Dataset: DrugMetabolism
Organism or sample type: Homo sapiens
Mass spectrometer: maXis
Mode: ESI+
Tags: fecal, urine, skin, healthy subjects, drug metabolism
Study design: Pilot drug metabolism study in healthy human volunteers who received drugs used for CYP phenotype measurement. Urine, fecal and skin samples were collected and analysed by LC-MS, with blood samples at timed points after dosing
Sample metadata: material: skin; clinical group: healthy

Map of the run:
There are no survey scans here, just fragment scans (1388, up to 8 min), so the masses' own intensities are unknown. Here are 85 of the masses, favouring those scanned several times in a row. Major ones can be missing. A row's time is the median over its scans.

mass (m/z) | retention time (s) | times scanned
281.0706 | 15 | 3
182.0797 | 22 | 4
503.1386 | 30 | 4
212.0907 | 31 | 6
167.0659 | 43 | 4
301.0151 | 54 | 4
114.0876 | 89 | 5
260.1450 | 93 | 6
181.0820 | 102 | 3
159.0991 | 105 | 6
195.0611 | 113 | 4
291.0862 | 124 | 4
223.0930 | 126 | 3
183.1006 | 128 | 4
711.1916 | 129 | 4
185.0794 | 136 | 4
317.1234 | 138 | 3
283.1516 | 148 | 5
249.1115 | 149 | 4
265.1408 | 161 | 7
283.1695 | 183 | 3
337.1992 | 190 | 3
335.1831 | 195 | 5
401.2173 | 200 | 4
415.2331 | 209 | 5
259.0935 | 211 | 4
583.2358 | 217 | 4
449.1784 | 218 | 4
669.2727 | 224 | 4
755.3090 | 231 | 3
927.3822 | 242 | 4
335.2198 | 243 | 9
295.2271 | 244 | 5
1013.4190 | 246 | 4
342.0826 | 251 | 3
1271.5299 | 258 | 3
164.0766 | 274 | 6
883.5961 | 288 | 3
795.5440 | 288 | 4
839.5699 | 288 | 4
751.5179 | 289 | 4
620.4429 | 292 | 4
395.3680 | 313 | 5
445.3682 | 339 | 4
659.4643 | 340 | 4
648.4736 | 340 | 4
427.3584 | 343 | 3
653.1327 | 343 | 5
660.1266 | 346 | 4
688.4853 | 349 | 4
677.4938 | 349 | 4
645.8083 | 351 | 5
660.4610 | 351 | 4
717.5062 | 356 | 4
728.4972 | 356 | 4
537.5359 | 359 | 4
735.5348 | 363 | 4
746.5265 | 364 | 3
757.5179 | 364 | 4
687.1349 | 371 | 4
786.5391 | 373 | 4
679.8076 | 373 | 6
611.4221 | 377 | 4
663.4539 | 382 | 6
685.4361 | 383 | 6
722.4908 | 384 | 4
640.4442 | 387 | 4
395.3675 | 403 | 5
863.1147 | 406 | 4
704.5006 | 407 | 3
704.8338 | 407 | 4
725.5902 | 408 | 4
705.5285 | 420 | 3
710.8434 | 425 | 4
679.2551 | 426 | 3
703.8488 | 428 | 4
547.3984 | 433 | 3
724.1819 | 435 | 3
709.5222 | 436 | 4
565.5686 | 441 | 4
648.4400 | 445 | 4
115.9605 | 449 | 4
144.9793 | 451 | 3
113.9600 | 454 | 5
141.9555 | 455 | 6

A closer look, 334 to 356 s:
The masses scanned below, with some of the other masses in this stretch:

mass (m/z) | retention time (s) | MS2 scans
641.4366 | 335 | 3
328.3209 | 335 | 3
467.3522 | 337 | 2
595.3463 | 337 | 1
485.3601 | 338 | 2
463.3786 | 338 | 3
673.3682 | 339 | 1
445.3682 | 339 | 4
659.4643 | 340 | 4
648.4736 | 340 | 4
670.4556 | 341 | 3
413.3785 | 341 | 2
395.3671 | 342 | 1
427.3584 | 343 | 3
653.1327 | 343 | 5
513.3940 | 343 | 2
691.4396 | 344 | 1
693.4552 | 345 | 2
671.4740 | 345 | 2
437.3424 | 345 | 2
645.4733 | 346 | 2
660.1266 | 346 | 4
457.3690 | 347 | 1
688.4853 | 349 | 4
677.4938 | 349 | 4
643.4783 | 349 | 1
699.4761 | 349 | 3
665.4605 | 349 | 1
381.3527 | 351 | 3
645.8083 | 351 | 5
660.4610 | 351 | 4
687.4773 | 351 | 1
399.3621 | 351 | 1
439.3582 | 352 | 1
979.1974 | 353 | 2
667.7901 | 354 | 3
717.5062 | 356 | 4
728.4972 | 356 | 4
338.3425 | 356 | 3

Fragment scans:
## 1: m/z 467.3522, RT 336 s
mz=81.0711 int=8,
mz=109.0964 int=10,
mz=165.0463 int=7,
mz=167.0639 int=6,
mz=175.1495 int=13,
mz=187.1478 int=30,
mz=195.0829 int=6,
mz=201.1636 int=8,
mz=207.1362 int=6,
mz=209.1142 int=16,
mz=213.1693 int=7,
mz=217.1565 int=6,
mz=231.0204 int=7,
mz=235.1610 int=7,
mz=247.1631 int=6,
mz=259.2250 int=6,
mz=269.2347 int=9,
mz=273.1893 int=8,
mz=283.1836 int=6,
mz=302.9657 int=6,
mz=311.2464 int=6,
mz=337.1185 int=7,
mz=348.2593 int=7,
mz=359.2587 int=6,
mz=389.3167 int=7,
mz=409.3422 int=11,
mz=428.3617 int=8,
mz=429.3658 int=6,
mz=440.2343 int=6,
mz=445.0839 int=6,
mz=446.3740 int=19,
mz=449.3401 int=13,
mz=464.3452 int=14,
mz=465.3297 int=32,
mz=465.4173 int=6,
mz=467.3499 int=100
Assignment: Ion formula probably C29H48NaO3+. Another ion of the same compound would help confirm this.

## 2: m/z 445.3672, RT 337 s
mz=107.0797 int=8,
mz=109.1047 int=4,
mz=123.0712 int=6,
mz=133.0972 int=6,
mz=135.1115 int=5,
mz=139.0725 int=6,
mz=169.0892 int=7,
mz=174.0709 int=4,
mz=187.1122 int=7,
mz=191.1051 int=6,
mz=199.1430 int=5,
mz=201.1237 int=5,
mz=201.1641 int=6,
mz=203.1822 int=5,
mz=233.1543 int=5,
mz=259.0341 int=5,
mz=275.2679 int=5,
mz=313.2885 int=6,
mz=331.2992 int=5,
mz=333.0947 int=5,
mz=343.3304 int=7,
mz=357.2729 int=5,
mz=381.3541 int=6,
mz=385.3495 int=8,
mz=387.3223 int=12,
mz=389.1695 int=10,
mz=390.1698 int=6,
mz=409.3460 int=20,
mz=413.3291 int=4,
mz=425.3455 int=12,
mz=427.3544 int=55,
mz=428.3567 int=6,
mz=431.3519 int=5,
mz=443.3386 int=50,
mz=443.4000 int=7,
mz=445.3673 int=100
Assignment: Ion formula probably C29H49O3+.

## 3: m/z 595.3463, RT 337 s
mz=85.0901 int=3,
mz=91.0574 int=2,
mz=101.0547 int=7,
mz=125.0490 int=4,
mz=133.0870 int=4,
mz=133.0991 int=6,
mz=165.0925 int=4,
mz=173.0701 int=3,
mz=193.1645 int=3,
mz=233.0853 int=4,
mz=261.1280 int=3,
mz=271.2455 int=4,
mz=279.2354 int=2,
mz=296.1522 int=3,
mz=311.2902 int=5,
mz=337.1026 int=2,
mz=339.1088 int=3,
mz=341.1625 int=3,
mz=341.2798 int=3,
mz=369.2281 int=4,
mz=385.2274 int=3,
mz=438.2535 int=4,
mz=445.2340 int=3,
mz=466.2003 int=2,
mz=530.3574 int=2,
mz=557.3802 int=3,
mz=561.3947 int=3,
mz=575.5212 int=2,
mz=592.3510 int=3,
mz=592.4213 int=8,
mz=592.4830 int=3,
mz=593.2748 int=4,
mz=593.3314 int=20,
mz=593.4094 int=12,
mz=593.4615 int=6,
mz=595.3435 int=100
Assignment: Ion formula probably C30H52NaO10+. Another ion of the same compound would help confirm this.

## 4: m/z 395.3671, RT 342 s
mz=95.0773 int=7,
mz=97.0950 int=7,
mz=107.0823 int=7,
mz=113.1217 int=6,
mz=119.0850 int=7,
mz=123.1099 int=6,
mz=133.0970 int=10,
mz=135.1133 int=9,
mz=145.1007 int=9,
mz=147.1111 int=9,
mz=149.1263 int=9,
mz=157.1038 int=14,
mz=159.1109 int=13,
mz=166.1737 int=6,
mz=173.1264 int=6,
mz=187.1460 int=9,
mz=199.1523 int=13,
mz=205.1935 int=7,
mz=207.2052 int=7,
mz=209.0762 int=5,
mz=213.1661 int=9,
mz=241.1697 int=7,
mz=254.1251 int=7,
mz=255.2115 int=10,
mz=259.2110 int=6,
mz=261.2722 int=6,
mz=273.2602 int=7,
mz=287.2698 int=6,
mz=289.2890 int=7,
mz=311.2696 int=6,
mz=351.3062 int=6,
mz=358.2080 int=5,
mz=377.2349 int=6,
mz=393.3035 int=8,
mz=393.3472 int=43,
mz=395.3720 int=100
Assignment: Small ions: 149.1263 C6H17N2O2+, 145.1007 C11H13+, 119.0850 C9H11+. No formula scored well. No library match.

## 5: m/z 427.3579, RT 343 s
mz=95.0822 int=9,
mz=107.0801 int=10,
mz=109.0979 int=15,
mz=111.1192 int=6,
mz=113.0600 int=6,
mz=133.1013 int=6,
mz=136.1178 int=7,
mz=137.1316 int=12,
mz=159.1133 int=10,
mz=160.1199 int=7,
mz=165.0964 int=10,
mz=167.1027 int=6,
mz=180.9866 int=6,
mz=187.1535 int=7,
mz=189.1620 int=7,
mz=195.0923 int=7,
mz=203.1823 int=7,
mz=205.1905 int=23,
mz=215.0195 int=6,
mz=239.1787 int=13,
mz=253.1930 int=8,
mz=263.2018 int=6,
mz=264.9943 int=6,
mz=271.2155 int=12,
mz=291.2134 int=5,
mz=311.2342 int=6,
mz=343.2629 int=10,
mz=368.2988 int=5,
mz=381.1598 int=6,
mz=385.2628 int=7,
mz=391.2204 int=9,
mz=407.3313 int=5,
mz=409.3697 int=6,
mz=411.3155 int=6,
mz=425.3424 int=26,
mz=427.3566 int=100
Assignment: Ion formula probably C29H47O2+.

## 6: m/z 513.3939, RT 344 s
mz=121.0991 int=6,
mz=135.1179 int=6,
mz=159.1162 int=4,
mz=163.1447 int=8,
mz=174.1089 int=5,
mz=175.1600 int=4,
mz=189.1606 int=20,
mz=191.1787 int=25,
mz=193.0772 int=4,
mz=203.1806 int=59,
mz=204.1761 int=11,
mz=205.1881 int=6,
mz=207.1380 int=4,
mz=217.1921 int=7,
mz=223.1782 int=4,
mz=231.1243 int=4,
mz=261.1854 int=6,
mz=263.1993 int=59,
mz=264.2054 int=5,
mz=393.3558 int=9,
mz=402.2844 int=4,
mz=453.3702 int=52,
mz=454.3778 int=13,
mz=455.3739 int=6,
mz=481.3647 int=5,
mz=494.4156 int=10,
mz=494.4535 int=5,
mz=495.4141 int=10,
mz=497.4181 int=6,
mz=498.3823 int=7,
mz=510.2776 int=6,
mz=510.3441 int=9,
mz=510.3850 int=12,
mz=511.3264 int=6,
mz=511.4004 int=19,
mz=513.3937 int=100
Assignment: Ion formula C33H53O4+; adduct and structure open. (p = 0.96). Likely class: Prenol lipids.
Fragment ions:
121.0991 C9H13+
159.1162 C12H15+
189.1606 C14H21+
191.1787 C14H23+
207.1380 C13H19O2+
217.1921 C16H25+
261.1854 C17H25O2+
263.1993 C17H27O2+
453.3702 C31H49O2+ (C2H4O2 lost)
481.3647 C32H49O3+ (CH4O lost)
513.3937 precursor

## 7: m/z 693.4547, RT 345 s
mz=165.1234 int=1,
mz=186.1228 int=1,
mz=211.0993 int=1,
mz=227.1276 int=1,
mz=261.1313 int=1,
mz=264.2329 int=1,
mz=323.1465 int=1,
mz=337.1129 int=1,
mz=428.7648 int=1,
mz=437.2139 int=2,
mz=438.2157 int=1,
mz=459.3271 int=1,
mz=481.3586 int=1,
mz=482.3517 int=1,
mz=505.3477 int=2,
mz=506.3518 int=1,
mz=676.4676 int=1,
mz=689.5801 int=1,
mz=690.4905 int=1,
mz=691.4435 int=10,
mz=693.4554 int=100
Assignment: Ion formula C37H66NaO10+; adduct and structure open. Another ion of the same compound would help confirm this.

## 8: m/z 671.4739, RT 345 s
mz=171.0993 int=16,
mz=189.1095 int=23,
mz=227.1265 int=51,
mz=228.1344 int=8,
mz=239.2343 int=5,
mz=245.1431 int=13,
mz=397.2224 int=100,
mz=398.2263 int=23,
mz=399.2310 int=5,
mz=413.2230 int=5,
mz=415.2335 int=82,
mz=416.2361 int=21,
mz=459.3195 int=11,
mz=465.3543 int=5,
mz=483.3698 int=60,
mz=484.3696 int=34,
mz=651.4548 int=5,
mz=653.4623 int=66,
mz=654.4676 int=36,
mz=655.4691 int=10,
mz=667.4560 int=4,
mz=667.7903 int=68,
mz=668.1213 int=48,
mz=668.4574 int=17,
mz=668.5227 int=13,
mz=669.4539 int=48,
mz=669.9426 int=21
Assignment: Ion formula probably C37H67O10+.
Fragment ions:
171.0993 C9H15O3+
189.1095 C9H17O4+
227.1265 C12H19O4+
239.2343 C16H31O+
397.2224 C21H33O7+
415.2335 C21H35O8+
465.3543 C28H49O5+
653.4623 C37H65O9+ (H2O lost)

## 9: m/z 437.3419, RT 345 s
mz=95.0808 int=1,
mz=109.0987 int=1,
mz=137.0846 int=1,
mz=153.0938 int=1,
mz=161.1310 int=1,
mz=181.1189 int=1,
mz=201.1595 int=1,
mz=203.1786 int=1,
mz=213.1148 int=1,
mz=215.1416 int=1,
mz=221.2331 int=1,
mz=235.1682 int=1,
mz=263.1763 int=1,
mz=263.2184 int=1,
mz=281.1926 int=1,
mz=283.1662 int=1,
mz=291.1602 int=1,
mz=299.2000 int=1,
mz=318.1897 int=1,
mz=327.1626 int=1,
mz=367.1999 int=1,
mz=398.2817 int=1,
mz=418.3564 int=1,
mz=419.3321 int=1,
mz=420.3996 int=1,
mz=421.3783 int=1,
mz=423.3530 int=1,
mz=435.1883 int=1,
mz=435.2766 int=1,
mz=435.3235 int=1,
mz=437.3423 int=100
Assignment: Ion formula probably C30H45O2+.

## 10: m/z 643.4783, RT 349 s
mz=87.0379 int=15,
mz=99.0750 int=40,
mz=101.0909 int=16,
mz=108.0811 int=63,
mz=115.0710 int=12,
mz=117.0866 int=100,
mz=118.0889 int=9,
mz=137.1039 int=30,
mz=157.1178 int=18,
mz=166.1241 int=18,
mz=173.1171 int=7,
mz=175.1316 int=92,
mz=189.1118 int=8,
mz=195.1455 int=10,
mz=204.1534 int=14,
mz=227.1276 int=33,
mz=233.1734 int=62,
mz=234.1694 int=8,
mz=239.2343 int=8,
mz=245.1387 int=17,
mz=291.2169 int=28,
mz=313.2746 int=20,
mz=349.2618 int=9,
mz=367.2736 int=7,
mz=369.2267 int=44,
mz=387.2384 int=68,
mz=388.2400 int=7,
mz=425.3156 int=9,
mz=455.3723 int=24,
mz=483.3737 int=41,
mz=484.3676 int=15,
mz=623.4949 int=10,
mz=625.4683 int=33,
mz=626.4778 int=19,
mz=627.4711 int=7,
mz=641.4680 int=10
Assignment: Ion formula C36H67O9+; adduct and structure open. This scan alone may not settle the call. (p = 0.94).
Fragment ions:
173.1171 C9H17O3+
175.1316 C9H19O3+
189.1118 C9H17O4+
227.1276 C12H19O4+
233.1734 C12H25O4+
239.2343 C16H31O+
245.1387 C12H21O5+
291.2169 C15H31O5+
313.2746 C19H37O3+
369.2267 C20H33O6+
387.2384 C20H35O7+
455.3723 C27H51O5+
625.4683 C36H65O8+ (H2O lost)

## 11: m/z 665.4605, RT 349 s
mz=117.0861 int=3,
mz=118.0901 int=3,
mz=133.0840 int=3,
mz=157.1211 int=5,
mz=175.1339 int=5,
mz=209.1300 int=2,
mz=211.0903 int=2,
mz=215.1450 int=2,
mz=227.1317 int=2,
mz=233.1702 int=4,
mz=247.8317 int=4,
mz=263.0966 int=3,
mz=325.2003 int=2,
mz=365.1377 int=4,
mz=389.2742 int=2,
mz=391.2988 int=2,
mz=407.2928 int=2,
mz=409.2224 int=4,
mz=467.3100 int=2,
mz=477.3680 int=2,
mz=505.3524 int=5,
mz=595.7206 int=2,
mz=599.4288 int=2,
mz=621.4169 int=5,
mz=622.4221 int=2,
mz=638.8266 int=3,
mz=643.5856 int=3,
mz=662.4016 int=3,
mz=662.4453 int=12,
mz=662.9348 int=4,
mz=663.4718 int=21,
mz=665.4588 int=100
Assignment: Ion formula C36H66NaO9+; adduct and structure open. Another ion of the same compound would help confirm this.

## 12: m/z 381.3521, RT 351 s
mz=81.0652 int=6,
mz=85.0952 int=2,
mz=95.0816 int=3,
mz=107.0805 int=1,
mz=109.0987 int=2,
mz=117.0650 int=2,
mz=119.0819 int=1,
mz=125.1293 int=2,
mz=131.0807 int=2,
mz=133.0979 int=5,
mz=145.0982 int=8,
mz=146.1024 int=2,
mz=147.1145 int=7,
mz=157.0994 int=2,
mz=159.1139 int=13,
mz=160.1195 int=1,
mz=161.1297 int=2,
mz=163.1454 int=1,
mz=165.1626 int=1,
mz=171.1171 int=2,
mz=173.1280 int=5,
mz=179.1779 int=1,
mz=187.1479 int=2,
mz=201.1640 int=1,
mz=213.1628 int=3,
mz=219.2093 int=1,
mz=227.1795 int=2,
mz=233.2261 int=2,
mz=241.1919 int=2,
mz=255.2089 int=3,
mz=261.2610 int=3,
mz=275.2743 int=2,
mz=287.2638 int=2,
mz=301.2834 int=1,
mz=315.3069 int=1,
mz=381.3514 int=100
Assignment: Ion formula probably C28H45+. This scan alone may not settle the call. (p = 0.76).
Fragment ions:
109.0987 C8H13+
147.1145 C11H15+
157.0994 C12H13+
159.1139 C12H15+
161.1297 C12H17+
163.1454 C12H19+
165.1626 C12H21+
171.1171 C13H15+
179.1779 C13H23+
187.1479 C14H19+
201.1640 C15H21+
213.1628 C16H21+
219.2093 C16H27+
227.1795 C17H23+
233.2261 C17H29+
241.1919 C18H25+
255.2089 C19H27+
381.3514 precursor

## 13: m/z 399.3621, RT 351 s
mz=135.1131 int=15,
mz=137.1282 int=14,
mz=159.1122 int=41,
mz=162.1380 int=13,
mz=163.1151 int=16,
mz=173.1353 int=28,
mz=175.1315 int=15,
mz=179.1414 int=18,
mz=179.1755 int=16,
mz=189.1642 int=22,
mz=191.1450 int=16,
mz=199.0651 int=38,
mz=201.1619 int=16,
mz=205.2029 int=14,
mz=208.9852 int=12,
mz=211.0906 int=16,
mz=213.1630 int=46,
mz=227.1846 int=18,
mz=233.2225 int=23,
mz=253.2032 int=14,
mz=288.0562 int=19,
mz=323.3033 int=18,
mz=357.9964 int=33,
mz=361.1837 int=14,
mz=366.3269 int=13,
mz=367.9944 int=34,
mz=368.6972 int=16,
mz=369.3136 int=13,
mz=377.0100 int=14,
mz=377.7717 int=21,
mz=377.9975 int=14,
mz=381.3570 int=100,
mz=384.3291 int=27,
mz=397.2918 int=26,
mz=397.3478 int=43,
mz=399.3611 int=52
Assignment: Ion formula C28H47O+; adduct and structure open. This scan alone may not settle the call.

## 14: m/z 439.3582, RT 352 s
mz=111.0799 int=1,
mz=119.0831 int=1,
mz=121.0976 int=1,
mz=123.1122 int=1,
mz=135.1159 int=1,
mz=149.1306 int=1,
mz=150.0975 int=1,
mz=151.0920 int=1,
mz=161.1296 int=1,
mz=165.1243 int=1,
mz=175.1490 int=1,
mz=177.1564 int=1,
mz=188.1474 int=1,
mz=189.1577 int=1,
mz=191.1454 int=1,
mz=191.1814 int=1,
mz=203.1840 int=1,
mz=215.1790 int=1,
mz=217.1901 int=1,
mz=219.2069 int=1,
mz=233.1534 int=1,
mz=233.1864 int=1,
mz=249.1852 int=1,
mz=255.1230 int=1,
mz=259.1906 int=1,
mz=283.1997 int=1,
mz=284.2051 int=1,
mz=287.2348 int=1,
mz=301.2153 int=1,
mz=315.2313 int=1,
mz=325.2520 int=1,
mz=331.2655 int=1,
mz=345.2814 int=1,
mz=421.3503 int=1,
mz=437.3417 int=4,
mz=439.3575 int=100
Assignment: Ion formula probably C30H47O2+.

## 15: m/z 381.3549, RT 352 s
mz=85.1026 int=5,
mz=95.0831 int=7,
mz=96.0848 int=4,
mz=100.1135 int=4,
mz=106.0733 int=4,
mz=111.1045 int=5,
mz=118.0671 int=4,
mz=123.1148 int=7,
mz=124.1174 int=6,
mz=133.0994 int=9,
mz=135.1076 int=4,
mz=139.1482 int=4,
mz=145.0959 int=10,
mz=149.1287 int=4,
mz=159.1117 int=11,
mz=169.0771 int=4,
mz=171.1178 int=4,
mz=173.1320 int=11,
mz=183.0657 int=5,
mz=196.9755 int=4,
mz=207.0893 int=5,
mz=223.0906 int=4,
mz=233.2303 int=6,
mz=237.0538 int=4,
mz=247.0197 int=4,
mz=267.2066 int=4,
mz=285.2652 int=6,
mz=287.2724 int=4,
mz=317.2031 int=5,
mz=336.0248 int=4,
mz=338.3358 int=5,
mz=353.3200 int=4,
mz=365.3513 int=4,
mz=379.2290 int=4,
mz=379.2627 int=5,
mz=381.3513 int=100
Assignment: Ion formula probably C28H45+. This scan alone may not settle the call.

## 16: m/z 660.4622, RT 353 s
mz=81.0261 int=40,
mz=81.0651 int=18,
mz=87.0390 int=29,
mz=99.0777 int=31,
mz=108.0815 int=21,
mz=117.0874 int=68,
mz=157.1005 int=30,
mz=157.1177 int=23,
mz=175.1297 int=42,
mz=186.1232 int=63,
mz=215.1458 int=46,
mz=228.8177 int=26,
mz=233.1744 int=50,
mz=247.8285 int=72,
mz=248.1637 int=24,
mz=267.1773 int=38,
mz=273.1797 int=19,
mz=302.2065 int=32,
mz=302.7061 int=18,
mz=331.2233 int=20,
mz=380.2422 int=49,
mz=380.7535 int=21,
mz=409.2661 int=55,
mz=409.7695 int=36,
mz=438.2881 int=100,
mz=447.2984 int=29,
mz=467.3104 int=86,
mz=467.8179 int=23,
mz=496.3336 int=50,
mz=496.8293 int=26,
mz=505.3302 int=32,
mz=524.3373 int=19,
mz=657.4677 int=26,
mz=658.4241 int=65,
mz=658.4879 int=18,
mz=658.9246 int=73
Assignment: Small ions: 157.1005 C12H13+, 108.0815 C7H10N+. No formula scored well. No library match.

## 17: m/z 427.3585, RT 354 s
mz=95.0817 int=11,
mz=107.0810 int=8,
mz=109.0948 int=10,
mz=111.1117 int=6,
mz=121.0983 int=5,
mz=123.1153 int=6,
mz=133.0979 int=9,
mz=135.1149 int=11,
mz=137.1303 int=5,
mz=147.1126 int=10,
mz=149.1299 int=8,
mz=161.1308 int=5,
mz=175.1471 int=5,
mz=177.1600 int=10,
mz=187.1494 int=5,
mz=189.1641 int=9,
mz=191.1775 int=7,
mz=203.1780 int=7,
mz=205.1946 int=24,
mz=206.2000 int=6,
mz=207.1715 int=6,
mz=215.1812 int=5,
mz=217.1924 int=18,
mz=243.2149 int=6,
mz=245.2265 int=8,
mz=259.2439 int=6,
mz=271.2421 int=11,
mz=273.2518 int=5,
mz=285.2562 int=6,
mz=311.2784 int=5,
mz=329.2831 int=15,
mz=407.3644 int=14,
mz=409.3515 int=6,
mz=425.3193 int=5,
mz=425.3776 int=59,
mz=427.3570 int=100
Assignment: Ion C29H47O2+, likely [M+H]+ of C29H46O2; structure open.

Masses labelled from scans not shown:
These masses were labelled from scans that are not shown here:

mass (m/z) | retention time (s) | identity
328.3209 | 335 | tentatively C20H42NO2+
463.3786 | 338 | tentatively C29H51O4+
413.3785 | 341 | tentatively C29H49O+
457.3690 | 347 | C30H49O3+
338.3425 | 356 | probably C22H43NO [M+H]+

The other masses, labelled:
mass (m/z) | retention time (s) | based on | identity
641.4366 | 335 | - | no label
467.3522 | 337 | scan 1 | tentatively C29H48NaO3+
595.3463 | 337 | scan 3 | tentatively C30H52NaO10+
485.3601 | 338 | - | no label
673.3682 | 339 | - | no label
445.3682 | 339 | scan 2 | tentatively C29H49O3+
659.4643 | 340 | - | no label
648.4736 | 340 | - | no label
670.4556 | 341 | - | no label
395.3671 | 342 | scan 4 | no label
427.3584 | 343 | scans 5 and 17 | probably C29H46O2 [M+H]+
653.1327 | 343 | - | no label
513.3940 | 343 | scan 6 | C33H53O4+
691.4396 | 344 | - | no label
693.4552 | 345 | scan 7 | probably C37H66NaO10+
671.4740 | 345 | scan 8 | tentatively C37H67O10+
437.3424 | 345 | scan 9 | tentatively C30H45O2+
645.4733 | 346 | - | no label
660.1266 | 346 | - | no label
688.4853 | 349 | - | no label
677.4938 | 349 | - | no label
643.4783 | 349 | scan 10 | probably C36H67O9+
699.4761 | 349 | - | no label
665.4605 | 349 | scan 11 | probably C36H66NaO9+
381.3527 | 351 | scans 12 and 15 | tentatively C28H45+
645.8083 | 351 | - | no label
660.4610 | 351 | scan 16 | no label
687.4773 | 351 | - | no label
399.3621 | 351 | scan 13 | probably C28H47O+
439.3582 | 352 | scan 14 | tentatively C30H47O2+
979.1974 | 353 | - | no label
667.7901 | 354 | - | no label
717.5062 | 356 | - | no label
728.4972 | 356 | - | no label